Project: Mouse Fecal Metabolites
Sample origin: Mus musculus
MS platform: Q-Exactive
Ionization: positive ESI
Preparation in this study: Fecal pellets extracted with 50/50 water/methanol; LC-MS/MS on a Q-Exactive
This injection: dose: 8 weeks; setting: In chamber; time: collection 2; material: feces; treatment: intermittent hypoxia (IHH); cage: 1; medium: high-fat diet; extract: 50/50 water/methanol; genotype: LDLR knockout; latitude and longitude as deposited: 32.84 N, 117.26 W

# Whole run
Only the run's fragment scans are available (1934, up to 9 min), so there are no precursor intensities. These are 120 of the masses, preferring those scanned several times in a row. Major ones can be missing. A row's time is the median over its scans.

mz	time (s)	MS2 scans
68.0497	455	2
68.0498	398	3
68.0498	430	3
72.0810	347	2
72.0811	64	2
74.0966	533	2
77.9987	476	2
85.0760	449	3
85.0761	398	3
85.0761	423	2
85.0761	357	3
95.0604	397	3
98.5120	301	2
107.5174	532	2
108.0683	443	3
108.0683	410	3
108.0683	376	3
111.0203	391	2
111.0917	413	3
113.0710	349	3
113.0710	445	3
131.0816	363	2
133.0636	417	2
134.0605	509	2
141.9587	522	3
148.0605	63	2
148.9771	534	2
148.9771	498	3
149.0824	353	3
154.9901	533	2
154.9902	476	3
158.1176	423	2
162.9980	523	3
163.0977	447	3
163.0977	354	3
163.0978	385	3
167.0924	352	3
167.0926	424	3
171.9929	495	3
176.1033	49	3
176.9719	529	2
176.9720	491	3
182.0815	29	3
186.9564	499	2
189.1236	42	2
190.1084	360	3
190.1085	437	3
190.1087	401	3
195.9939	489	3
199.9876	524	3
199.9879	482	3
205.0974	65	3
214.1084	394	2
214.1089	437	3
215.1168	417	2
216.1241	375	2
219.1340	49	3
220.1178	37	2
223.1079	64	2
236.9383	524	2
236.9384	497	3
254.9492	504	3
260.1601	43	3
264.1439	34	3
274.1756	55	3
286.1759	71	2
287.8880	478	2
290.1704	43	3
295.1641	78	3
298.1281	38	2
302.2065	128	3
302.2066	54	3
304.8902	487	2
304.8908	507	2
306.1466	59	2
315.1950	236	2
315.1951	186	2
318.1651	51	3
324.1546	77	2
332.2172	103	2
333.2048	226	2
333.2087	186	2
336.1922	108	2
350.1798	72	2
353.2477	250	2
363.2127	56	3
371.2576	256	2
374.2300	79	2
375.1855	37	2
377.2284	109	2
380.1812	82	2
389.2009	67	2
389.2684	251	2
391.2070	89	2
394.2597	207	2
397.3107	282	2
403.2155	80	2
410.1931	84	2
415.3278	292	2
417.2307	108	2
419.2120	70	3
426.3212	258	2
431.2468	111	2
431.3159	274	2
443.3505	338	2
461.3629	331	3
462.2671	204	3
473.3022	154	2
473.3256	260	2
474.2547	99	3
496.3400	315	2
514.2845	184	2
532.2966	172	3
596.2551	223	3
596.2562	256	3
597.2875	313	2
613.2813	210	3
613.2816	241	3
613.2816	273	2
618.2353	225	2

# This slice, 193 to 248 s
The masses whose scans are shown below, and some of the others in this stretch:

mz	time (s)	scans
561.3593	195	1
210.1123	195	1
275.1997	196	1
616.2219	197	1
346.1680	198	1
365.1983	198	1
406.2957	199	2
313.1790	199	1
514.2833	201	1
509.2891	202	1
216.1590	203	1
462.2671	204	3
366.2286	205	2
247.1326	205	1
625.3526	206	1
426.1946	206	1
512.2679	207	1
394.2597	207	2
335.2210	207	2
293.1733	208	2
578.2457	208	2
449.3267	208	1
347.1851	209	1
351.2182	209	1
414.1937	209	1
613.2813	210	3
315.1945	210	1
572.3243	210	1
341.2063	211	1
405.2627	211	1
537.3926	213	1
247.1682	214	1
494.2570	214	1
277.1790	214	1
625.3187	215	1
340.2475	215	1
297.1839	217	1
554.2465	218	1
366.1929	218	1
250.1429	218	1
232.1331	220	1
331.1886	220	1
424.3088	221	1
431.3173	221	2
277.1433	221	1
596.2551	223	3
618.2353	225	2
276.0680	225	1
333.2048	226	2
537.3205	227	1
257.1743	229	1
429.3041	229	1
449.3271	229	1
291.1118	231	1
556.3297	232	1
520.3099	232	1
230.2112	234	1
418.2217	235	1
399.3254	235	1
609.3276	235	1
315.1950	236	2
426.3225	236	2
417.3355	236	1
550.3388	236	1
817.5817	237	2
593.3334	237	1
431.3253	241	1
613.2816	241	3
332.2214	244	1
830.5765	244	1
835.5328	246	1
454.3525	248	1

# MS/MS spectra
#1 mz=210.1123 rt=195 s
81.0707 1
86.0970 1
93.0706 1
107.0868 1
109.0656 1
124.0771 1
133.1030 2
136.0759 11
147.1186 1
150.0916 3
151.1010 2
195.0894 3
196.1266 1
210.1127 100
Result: Ion formula C11H16NO3+; adduct and structure open. Estimated probability 0.99.
Peaks:
- 81.0707: C6H9+ (loss of C5H7NO3)
- 86.0970: C5H12N+ (loss of C6H4O3)
- 93.0706: C7H9+ (loss of C4H7NO3)
- 109.0656: C7H9O+ (loss of C4H7NO2)
- 136.0759: C8H10NO+ (loss of C3H6O2)
- 150.0916: C9H12NO+ (loss of C2H4O2)
- 195.0894: C10H13NO3+•
- 210.1127: precursor

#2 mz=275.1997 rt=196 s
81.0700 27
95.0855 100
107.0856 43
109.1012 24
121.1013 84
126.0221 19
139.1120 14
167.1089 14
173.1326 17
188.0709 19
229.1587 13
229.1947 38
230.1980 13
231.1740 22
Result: Ion formula C18H27O2+; adduct and structure open. Estimated probability 1.00.
Peaks:
- 81.0700: C6H9+ (loss of C12H18O2)
- 95.0855: C7H11+ (loss of C11H16O2)
- 107.0856: C8H11+ (loss of C10H16O2)
- 109.1012: C8H13+ (loss of C10H14O2)
- 121.1013: C9H13+ (loss of C9H14O2)
- 139.1120: C9H15O+ (loss of C9H12O)
- 173.1326: C13H17+ (loss of C5H10O2)
- 229.1587: C16H21O+ (loss of C2H6O)
- 229.1947: C17H25+ (loss of CH2O2)
- 231.1740: C16H23O+ (loss of C2H4O)

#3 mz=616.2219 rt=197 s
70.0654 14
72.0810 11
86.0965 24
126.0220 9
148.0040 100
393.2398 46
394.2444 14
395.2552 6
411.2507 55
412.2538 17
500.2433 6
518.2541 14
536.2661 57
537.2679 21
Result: C26H43NNaO10S2+; most likely C26H43NO10S2 as [M+Na]+. No structure assigned. Estimated probability 0.97. Likely class: Steroids and steroid derivatives.
Peaks:
- 70.0654: C4H8N+
- 72.0810: C4H10N+
- 86.0965: C5H12N+
- 126.0220: C2H8NO3S+
- 395.2552: C24H36NaO3+
- 411.2507: C24H36NaO4+
- 518.2541: C26H41NNaO6S+ (loss of H2O4S)
- 536.2661: C26H43NNaO7S+ (loss of SO3)
Ranked candidates for C26H43NO10S2 [M+Na]+:
- CC(CCC(=O)NCCS(=O)(=O)O)C1CCC2C3C(=O)CC4CC(OS(=O)(=O)O)CCC4(C)C3CC(O)C12C (in silico) (0.07)
- CC(CCC(=O)NCCS(=O)(=O)O)C1CCC2C3C(OS(=O)(=O)O)CC4CC(=O)CCC4(C)C3CC(O)C12C (in silico) (0.04)
- other (0.89)

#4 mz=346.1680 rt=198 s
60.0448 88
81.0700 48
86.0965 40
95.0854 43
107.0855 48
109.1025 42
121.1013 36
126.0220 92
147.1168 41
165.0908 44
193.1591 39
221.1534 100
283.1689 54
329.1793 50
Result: Best ion formula, uncertain: C16H28NO5S+. This scan alone may not settle the call. Estimated probability 0.62.
Peaks:
- 60.0448: C2H6NO+
- 81.0700: C6H9+
- 86.0965: C5H12N+
- 95.0854: C7H11+
- 107.0855: C8H11+
- 121.1013: C9H13+
- 126.0220: C2H8NO3S+
- 147.1168: C11H15+ (loss of C5H13NO5S)
- 165.0908: C10H13O2+ (loss of C6H15NO3S)
- 193.1591: C13H21O+ (loss of C3H7NO4S)
- 221.1534: C14H21O2+ (loss of C2H7NO3S)

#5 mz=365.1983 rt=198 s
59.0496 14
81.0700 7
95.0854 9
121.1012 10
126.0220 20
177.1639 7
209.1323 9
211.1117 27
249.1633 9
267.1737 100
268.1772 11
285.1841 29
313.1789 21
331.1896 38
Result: C20H29O6+; most likely C20H28O6 as [M+H]+. No structure assigned. Estimated probability 0.85.
Peaks:
- 59.0496: C3H7O+
- 81.0700: C6H9+
- 95.0854: C7H11+
- 121.1012: C9H13+
- 177.1639: C13H21+ (loss of C7H8O6)
- 249.1633: C19H21+
- 267.1737: C19H23O+
- 285.1841: C19H25O2+ (loss of CH4O4)

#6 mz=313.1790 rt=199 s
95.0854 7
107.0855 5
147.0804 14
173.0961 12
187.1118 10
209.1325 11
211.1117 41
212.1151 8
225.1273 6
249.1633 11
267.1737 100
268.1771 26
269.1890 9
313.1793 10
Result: Ion formula C20H25O3+; adduct and structure open. Estimated probability 1.00.
Peaks:
- 95.0854: C7H11+
- 107.0855: C8H11+
- 147.0804: C10H11O+ (loss of C10H14O2)
- 173.0961: C12H13O+ (loss of C8H12O2)
- 187.1118: C13H15O+ (loss of C7H10O2)
- 209.1325: C16H17+ (loss of C4H8O3)
- 211.1117: C15H15O+ (loss of C5H10O2)
- 225.1273: C16H17O+ (loss of C4H8O2)
- 249.1633: C19H21+ (loss of CH2O2 + H2O)
- 267.1737: C19H23O+ (loss of CH2O2)
- 269.1890: C19H25O+ (loss of CO2)
- 313.1793: precursor

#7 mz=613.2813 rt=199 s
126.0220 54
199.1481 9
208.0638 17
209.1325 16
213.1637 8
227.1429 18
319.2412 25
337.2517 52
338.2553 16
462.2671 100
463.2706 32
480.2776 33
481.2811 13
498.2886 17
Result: Tentatively 3-Sulfocholyltaurine, CC(CCC(=O)NCCS(=O)(=O)O)C1CCC2C3C(O)CC4CC(OS(=O)(=O)O)CCC4(C)C3CC(O)C12C or a related isomer (C26H45NO10S2, [M+NH4]+). Estimated probability 0.52. Likely class: Steroids and steroid derivatives.
Peaks:
- 126.0220: C2H8NO3S+
- 199.1481: C15H19+
- 208.0638: C7H14NO4S+
- 213.1637: C16H21+
- 227.1429: C16H19O+
- 462.2671: C22H40NO9+ (loss of C4H9NOS2)
- 480.2776: C22H42NO10+ (loss of C4H7NS2)
- 498.2886: C23H48NO6S2+ (loss of C3HNO4)
Ranked candidates for C26H45NO10S2 [M+NH4]+:
- 3-Sulfocholyltaurine, CC(CCC(=O)NCCS(=O)(=O)O)C1CCC2C3C(O)CC4CC(OS(=O)(=O)O)CCC4(C)C3CC(O)C12C (0.28)
- CC(CCC(=O)NCCS(=O)(=O)O)C1CCC2C3C(OS(=O)(=O)O)CC4CC(O)CCC4(C)C3CC(O)C12C (0.14)
- CC(CCC(=O)NCCS(=O)(=O)O)C1CCC2C3C(O)CC4CC(O)CCC4(C)C3CC(OS(=O)(=O)O)C12C (in silico) (0.03)
- other (0.55)

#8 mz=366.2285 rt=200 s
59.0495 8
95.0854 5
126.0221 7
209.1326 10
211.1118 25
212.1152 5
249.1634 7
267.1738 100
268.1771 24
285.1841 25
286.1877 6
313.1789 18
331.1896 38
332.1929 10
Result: C20H32NO5+; most likely C20H28O5 as [M+NH4]+. No structure assigned. Estimated probability 0.95. Likely class: Prenol lipids.
Peaks:
- 59.0495: C3H7O+
- 95.0854: C7H11+
- 249.1634: C19H21+
- 267.1738: C19H23O+
- 285.1841: C19H25O2+
- 313.1789: C20H25O3+ (loss of 2 H2O + NH3)
- 331.1896: C20H27O4+ (loss of H2O + NH3)

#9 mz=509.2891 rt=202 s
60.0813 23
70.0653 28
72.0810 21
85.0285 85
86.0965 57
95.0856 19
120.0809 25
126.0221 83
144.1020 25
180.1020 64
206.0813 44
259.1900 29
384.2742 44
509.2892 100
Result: C23H45N2O8S+; most likely C23H44N2O8S as [M+H]+. No structure assigned. Estimated probability 0.91. Likely class: Fatty Acyls.
Peaks:
- 60.0813: C3H10N+
- 70.0653: C4H8N+
- 72.0810: C4H10N+
- 85.0285: C4H5O2+
- 86.0965: C5H12N+
- 95.0856: C7H11+
- 120.0809: C8H10N+
- 126.0221: C2H8NO3S+
- 144.1020: C7H14NO2+
- 180.1020: C10H14NO2+
- 206.0813: C11H12NO3+
- 259.1900: C14H27O4+
- 384.2742: C21H38NO5+ (loss of C2H7NO3S)
- 509.2892: precursor
Ranked candidates for C23H44N2O8S [M+H]+:
- C[N+](C)(C)CC(CC(=O)[O-])OC(=O)CCCCCCCCCCCCC(=O)NCCS(=O)(=O)O (in silico) (0.21)
- other (0.79)

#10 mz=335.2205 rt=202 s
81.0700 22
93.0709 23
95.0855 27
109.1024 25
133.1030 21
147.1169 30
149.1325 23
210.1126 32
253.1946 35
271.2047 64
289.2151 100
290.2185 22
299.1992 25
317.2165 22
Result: C20H31O4+; most likely C20H30O4 as [M+H]+. No structure assigned. Estimated probability 0.94.
Peaks:
- 81.0700: C6H9+
- 93.0709: C7H9+
- 95.0855: C7H11+
- 147.1169: C11H15+ (loss of C9H16O4)
- 149.1325: C11H17+ (loss of C9H14O4)
- 253.1946: C19H25+
- 271.2047: C19H27O+ (loss of CH2O2 + H2O)
- 289.2151: C19H29O2+ (loss of CH2O2)
- 299.1992: C20H27O2+ (loss of 2 H2O)
Ranked candidates for C20H30O4 [M+H]+:
- Agathic acid, C=C1CCC2C(C)(C(=O)O)CCCC2(C)C1CCC(C)=CC(=O)O (0.17)
- C=CC1(C)CC(O)C2(CCC3C(C)(C(=O)O)CCCC3(C)C2=O)C1 (0.11)
- CC1(C(=O)O)CCCC2(C)C3CCC4CC3(CCC12)CC4C(=O)O (0.07)
- other (0.65)

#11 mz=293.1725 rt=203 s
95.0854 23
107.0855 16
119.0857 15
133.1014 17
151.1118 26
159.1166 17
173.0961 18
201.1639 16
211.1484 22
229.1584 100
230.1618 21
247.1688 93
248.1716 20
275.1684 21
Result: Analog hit: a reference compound | CC(C(=O)O)=C1CCC2(C)CCC(O)C(C)C2C1=O | [M+H]+ | delta +26.0157 | +C2H2. That gives C17H24O4 ([M+H]+). The scaffold is a hypothesis.
Peaks:
- 95.0854: C7H11+ (loss of C10H14O4)
- 107.0855: C8H11+ (loss of C9H14O4)
- 119.0857: C9H11+ (loss of C8H14O4)
- 133.1014: C10H13+ (loss of C7H12O4)
- 151.1118: C10H15O+ (loss of C7H10O3)
- 159.1166: C12H15+ (loss of C5H10O4)
- 173.0961: C12H13O+ (loss of C5H12O3)
- 201.1639: C15H21+ (loss of C2H4O4)
- 211.1484: C16H19+
- 229.1584: C16H21O+ (loss of CH2O2 + H2O)
- 247.1688: C16H23O2+ (loss of CH2O2)

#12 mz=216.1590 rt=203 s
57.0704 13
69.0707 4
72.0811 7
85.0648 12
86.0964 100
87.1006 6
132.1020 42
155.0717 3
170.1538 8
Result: C11H22NO3+; most likely C11H21NO3 as [M+H]+. No structure assigned. Estimated probability 0.99. Likely class: Carboxylic acids and derivatives.
Peaks:
- 57.0704: C4H9+ (loss of C7H13NO3)
- 72.0811: C4H10N+ (loss of C7H12O3)
- 85.0648: C5H9O+ (loss of C6H13NO2)
- 86.0964: C5H12N+ (loss of C6H10O3)
- 132.1020: C6H14NO2+ (loss of C5H8O)
- 170.1538: C10H20NO+ (loss of CH2O2)

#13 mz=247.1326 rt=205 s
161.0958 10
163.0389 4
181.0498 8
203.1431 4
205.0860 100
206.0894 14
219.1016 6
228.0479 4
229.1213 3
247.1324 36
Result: Ion formula C15H19O3+; adduct and structure open. Estimated probability 1.00.
Peaks:
- 161.0958: C11H13O+ (loss of C4H6O2)
- 163.0389: C9H7O3+ (loss of C6H12)
- 205.0860: C12H13O3+ (loss of C3H6)
- 219.1016: C13H15O3+ (loss of C2H4)
- 247.1324: precursor

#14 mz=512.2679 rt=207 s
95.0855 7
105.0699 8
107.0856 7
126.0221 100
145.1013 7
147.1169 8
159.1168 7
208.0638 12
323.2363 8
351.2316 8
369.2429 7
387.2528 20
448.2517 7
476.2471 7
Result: Level 3: related to the [M+H-2H2O]+ ion of taurohyocholic acid, CC(CCC(=O)NCCS(=O)(=O)O)C1CCC2C3C(O)C(O)C4CC(O)CCC4(C)C3CCC12C, with +O2 (+31.9898 Da). That gives C26H42NO7S+. Suggests two more oxygens. The scaffold is a hypothesis.
Peaks:
- 95.0855: C7H11+
- 105.0699: C8H9+
- 107.0856: C8H11+
- 126.0221: C2H8NO3S+
- 145.1013: C11H13+
- 147.1169: C11H15+
- 159.1168: C12H15+
- 208.0638: C7H14NO4S+
- 351.2316: C24H31O2+
- 369.2429: C24H33O3+
- 387.2528: C24H35O4+ (loss of C2H7NO3S)

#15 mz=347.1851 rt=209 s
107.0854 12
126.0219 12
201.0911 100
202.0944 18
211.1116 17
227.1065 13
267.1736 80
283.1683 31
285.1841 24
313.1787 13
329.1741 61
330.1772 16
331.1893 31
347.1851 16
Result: Ion formula C20H27O5+; adduct and structure open. Estimated probability 1.00.
Peaks:
- 107.0854: C8H11+
- 201.0911: C13H13O2+ (loss of C7H14O3)
- 211.1116: C15H15O+ (loss of C5H12O4)
- 227.1065: C15H15O2+ (loss of C5H12O3)
- 267.1736: C19H23O+ (loss of CH4O4)
- 283.1683: C19H23O2+ (loss of CH2O2 + H2O)
- 285.1841: C19H25O2+ (loss of CH2O3)
- 329.1741: C20H25O4+ (loss of H2O)
- 347.1851: precursor

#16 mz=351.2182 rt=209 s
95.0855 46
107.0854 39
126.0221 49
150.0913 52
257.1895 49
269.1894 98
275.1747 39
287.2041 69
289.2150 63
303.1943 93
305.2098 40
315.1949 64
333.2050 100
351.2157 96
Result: C20H31O5+; most likely C20H30O5 as [M+H]+. No structure assigned. Estimated probability 0.93.
Peaks:
- 95.0855: C7H11+
- 107.0854: C8H11+
- 257.1895: C18H25O+ (loss of C2H6O4)
- 269.1894: C19H25O+
- 289.2150: C19H29O2+ (loss of CH2O3)
- 303.1943: C19H27O3+ (loss of CH4O2)
- 305.2098: C19H29O3+ (loss of CH2O2)
- 315.1949: C20H27O3+ (loss of 2 H2O)
- 333.2050: C20H29O4+ (loss of H2O)
- 351.2157: precursor

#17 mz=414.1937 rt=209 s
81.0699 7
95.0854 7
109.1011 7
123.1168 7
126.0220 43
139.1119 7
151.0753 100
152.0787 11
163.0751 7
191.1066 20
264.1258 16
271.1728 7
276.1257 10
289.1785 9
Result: C20H32NO6S+; most likely C20H31NO6S as [M+H]+. No structure assigned. Estimated probability 0.94. Likely class: Benzopyrans.
Peaks:
- 81.0699: C6H9+
- 95.0854: C7H11+
- 109.1011: C8H13+
- 123.1168: C9H15+
- 126.0220: C2H8NO3S+
- 139.1119: C9H15O+
- 151.0753: C9H11O2+
- 163.0751: C10H11O2+
- 191.1066: C12H15O2+
- 264.1258: C11H22NO4S+ (loss of C9H10O2)
- 271.1728: C15H27O2S+ (loss of C5H5NO4)
- 276.1257: C12H22NO4S+ (loss of C8H10O2)
- 289.1785: C18H25O3+ (loss of C2H7NO3S)
Ranked candidates for C20H31NO6S [M+H]+:
- Cc1c(O)cc2c(c1C)OC(C)(CCCC(C)C(=O)NCCS(=O)(=O)O)CC2 (in silico) (0.19)
- other (0.81)

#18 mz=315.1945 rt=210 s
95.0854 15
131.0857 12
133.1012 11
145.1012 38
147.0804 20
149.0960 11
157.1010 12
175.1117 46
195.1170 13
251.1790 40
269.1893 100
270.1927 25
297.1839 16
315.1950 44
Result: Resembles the [M+H-H2O]+ spectrum of 7-hydroxy-1,4a-dimethyl-9-oxo-7-propan-2-yl-2,3,4,4b,5,6,10,10a-octahydrophenanthrene-1-carboxylic acid (CC(C)C1(O)C=C2C(=O)CC3C(C)(C(=O)O)CCCC3(C)C2CC1, m/z 317.2111); the precursor differs by -H2. That gives C20H27O3+. The formula is firmer than the structure.
Peaks:
- 95.0854: C7H11+
- 131.0857: C10H11+ (loss of C10H16O3)
- 133.1012: C10H13+ (loss of C10H14O3)
- 145.1012: C11H13+ (loss of C9H14O3)
- 147.0804: C10H11O+ (loss of C10H16O2)
- 149.0960: C10H13O+ (loss of C10H14O2)
- 157.1010: C12H13+ (loss of C8H14O3)
- 175.1117: C12H15O+ (loss of C8H12O2)
- 195.1170: C15H15+ (loss of C5H12O3)
- 251.1790: C19H23+ (loss of CH2O2 + H2O)
- 269.1893: C19H25O+ (loss of CH2O2)
- 297.1839: C20H25O2+ (loss of H2O)
- 315.1950: precursor

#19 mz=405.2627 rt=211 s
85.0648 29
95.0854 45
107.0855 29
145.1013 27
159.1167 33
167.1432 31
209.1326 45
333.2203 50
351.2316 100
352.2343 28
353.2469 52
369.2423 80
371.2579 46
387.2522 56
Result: Formula only (level 4): ion C24H37O5+; adduct uncertain.
Peaks:
- 85.0648: C5H9O+
- 95.0854: C7H11+
- 107.0855: C8H11+
- 145.1013: C11H13+
- 159.1167: C12H15+
- 167.1432: C11H19O+
- 209.1326: C16H17+
- 333.2203: C24H29O+
- 351.2316: C24H31O2+ (loss of 3 H2O)
- 369.2423: C24H33O3+ (loss of 2 H2O)
- 387.2522: C24H35O4+ (loss of H2O)

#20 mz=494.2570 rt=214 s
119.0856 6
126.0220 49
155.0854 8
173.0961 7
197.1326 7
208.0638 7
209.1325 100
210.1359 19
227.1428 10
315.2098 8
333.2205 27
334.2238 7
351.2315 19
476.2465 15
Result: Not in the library, but it fragments like a known compound (CC(CCC(=O)NCCS(=O)(=O)O)C1CCC2C3C=CC4CC(=O)CCC4(C)C3CC(O)C12C) offset by -2.0157 = -H2. Likely C26H39NO6S, observed as [M+H]+. Suggests two fewer hydrogens (one more ring or double bond). Treat the relationship as a lead only.
Peaks:
- 119.0856: C9H11+
- 126.0220: C2H8NO3S+
- 155.0854: C12H11+
- 173.0961: C12H13O+
- 197.1326: C15H17+
- 208.0638: C7H14NO4S+
- 209.1325: C16H17+
- 227.1428: C16H19O+
- 315.2098: C24H27+
- 333.2205: C24H29O+
- 351.2315: C24H31O2+
- 476.2465: C26H38NO5S+ (loss of H2O)

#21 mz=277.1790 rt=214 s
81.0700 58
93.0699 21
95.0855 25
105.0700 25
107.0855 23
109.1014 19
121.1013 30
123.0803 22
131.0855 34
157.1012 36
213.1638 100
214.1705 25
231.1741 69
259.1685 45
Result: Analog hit: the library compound | C=C1CCC2C(C)(C(=O)O)CCCC2(C)C1CCC(=CCO)CO | [M+H-H2O]+ | delta -42.0470 | -C3H6. That gives C17H25O3+. The scaffold is a hypothesis.
Peaks:
- 81.0700: C6H9+ (loss of C11H16O3)
- 93.0699: C7H9+ (loss of C10H16O3)
- 95.0855: C7H11+ (loss of C10H14O3)
- 105.0700: C8H9+ (loss of C9H16O3)
- 107.0855: C8H11+ (loss of C9H14O3)
- 109.1014: C8H13+ (loss of C9H12O3)
- 121.1013: C9H13+ (loss of C8H12O3)
- 123.0803: C8H11O+ (loss of C9H14O2)
- 131.0855: C10H11+ (loss of C7H14O3)
- 157.1012: C12H13+ (loss of C5H12O3)
- 213.1638: C16H21+ (loss of CH2O2 + H2O)
- 231.1741: C16H23O+ (loss of CH2O2)
- 259.1685: C17H23O2+ (loss of H2O)

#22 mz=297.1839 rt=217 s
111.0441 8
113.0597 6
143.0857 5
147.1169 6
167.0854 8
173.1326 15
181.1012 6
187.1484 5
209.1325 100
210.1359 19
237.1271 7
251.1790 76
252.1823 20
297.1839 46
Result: C20H25O2+; most likely C20H24O2 as [M+H]+. No structure assigned. Estimated probability 0.95.
Peaks:
- 111.0441: C6H7O2+ (loss of C14H18)
- 113.0597: C6H9O2+ (loss of C14H16)
- 143.0857: C11H11+ (loss of C9H14O2)
- 147.1169: C11H15+ (loss of C9H10O2)
- 167.0854: C13H11+ (loss of C7H14O2)
- 173.1326: C13H17+ (loss of C7H8O2)
- 181.1012: C14H13+ (loss of C6H12O2)
- 187.1484: C14H19+ (loss of C6H6O2)
- 209.1325: C16H17+ (loss of C4H8O2)
- 237.1271: C17H17O+ (loss of C3H8O)
- 251.1790: C19H23+ (loss of CH2O2)
- 297.1839: precursor
Ranked candidates for C20H24O2 [M+H]+:
- CC(C)c1ccc2c(c1)CCC1C3=C(CCC21C)C(=O)OC3 (0.44)
- other (0.56)

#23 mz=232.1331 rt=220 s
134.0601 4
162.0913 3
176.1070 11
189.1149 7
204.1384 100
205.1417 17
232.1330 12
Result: Ion formula C14H18NO2+; adduct and structure open. Estimated probability 1.00.
Peaks:
- 176.1070: C11H14NO+ (loss of C3H4O)
- 204.1384: C13H18NO+ (loss of CO)
- 232.1330: precursor

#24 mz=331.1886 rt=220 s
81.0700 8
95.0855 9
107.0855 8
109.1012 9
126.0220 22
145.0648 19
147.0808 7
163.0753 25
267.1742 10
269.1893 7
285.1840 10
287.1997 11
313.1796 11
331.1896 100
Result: Ion formula C20H27O4+; adduct and structure open. Estimated probability 0.99.
Peaks:
- 81.0700: C6H9+
- 95.0855: C7H11+
- 107.0855: C8H11+
- 109.1012: C8H13+
- 145.0648: C10H9O+ (loss of C10H18O3)
- 147.0808: C10H11O+ (loss of C10H16O3)
- 163.0753: C10H11O2+ (loss of C10H16O2)
- 267.1742: C19H23O+ (loss of CH2O2 + H2O)
- 269.1893: C19H25O+ (loss of CH2O3)
- 285.1840: C19H25O2+ (loss of CH2O2)
- 287.1997: C19H27O2+ (loss of CO2)
- 313.1796: C20H25O3+ (loss of H2O)
- 331.1896: precursor

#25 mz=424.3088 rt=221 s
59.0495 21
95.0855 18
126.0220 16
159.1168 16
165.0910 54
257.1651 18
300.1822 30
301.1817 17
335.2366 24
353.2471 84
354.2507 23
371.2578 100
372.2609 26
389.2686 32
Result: Ion formula C24H42NO5+; adduct and structure open. Estimated probability 1.00. Likely class: Steroids and steroid derivatives.
Peaks:
- 59.0495: C3H7O+
- 95.0855: C7H11+
- 159.1168: C12H15+
- 165.0910: C10H13O2+
- 300.1822: C15H26NO5+ (loss of C9H16)
- 335.2366: C24H31O+
- 353.2471: C24H33O2+
- 371.2578: C24H35O3+ (loss of 2 H2O + NH3)
- 389.2686: C24H37O4+ (loss of H2O + NH3)

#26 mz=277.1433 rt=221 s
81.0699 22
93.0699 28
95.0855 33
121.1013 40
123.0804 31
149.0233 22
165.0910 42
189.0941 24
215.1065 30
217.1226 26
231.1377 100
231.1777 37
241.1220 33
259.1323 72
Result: Formula only (level 4): C16H20O4, [M+H]+.
Peaks:
- 81.0699: C6H9+ (loss of C10H12O4)
- 93.0699: C7H9+ (loss of C9H12O4)
- 95.0855: C7H11+ (loss of C9H10O4)
- 121.1013: C9H13+ (loss of C7H8O4)
- 123.0804: C8H11O+ (loss of C8H10O3)
- 149.0233: C8H5O3+ (loss of C8H16O)
- 165.0910: C10H13O2+ (loss of C6H8O2)
- 215.1065: C14H15O2+ (loss of C2H6O2)
- 217.1226: C14H17O2+ (loss of C2H4O2)
- 231.1377: C15H19O2+ (loss of CH2O2)
- 241.1220: C16H17O2+ (loss of 2 H2O)
- 259.1323: C16H19O3+ (loss of H2O)

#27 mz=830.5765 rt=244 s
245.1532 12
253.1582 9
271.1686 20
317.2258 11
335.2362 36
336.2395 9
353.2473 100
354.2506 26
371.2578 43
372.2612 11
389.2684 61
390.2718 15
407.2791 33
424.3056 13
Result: Likely 3-alpha-7-beta-12-keto, CC(CCC(=O)O)C1CCC2C3C(O)CC4CC(O)CCC4(C)C3CC(=O)C12C or a close isomer (C24H38O5, [2M+NH4]+). Estimated probability 0.77. Likely class: Steroids and steroid derivatives. Another ion of the same compound would help confirm this.
Peaks:
- 245.1532: C16H21O2+
- 253.1582: C18H21O+
- 271.1686: C18H23O2+
- 317.2258: C24H29+
- 335.2362: C24H31O+
- 353.2473: C24H33O2+
- 371.2578: C24H35O3+
- 389.2684: C24H37O4+
- 407.2791: C24H39O5+
- 424.3056: C24H42NO5+

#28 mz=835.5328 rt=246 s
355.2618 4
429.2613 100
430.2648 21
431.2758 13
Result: Elutes with scan 27, and the two masses fit one molecule, C24H38O5, as [2M+NH4]+ there and [2M+Na]+ here. So this ion is probably C48H76NaO10+.

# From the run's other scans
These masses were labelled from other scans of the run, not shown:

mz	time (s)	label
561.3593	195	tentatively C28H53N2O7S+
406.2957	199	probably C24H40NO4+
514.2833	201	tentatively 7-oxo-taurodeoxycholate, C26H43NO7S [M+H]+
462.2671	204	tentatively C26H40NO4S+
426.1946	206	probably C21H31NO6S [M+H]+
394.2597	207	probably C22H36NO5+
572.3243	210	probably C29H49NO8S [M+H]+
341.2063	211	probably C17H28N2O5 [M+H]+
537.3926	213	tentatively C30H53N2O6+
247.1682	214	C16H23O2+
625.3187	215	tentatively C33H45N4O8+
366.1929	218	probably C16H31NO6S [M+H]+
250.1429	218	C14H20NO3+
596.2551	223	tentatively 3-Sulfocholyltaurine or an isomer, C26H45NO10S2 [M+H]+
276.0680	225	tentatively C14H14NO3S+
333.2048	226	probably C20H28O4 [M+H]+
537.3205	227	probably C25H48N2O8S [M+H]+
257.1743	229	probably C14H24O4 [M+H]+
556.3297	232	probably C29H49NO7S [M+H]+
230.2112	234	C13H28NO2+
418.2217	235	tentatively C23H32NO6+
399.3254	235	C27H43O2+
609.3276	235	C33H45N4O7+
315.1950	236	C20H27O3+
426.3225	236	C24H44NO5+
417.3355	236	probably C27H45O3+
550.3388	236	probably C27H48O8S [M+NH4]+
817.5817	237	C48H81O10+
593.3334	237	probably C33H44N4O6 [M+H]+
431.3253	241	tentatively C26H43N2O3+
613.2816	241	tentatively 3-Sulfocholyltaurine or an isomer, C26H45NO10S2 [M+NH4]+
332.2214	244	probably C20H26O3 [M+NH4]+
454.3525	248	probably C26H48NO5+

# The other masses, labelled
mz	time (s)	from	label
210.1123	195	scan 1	C11H16NO3+
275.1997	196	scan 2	C18H27O2+
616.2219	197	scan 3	probably C26H43NO10S2 [M+Na]+
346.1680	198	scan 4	tentatively C16H28NO5S+
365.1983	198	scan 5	probably C20H28O6 [M+H]+
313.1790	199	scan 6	C20H25O3+
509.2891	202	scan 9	probably C23H44N2O8S [M+H]+
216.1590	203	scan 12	probably C11H21NO3 [M+H]+
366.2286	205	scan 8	probably C20H28O5 [M+NH4]+
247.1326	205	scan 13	C15H19O3+
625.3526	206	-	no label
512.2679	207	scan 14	C26H42NO7S+
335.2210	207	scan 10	probably C20H30O4 [M+H]+
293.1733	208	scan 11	probably C17H24O4 [M+H]+
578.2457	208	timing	probably [M+H-H2O]+ of the molecule that gives 613.2813 (tentatively 3-Sulfocholyltaurine or an isomer)
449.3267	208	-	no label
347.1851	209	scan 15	C20H27O5+
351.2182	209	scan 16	probably C20H30O5 [M+H]+
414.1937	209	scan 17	probably C20H31NO6S [M+H]+
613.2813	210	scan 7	tentatively 3-Sulfocholyltaurine or an isomer, C26H45NO10S2 [M+NH4]+
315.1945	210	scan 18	C20H27O3+
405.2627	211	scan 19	C24H37O5+
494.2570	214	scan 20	probably C26H39NO6S [M+H]+
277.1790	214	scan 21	C17H25O3+
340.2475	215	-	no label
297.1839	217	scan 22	probably C20H24O2 [M+H]+
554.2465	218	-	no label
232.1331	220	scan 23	C14H18NO2+
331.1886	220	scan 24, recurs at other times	C20H27O4+ (perhaps background, or a peak's tail)
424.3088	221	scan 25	C24H42NO5+
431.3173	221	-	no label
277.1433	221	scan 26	probably C16H20O4 [M+H]+
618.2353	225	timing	probably [M+Na]+ of the molecule that gives 596.2551 (tentatively 3-Sulfocholyltaurine or an isomer)
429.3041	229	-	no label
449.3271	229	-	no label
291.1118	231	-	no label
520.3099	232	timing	probably [M+H-2H2O]+ of the molecule that gives 556.3297 (C29H49NO7S)
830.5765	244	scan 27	likely 3-alpha-7-beta-12-keto or an isomer, C24H38O5 [2M+NH4]+
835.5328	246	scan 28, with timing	probably [2M+Na]+ of the molecule that gives 830.5765 (likely 3-alpha-7-beta-12-keto or an isomer)

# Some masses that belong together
- At 210 s, 2 masses probably come from one molecule, tentatively 3-Sulfocholyltaurine or an isomer (C26H45NO10S2): 613.2813 [M+NH4]+ and 578.2457 [M+H-H2O]+.
- At 223 s, 2 masses probably come from one molecule, tentatively 3-Sulfocholyltaurine or an isomer (C26H45NO10S2): 596.2551 [M+H]+ and 618.2353 [M+Na]+.
- At 232 s, 2 masses probably come from one molecule, C29H49NO7S: 556.3297 [M+H]+ and 520.3099 [M+H-2H2O]+.
- At 244 s, 2 masses probably come from one molecule, likely 3-alpha-7-beta-12-keto or an isomer (C24H38O5): 830.5765 [2M+NH4]+ and 835.5328 [2M+Na]+.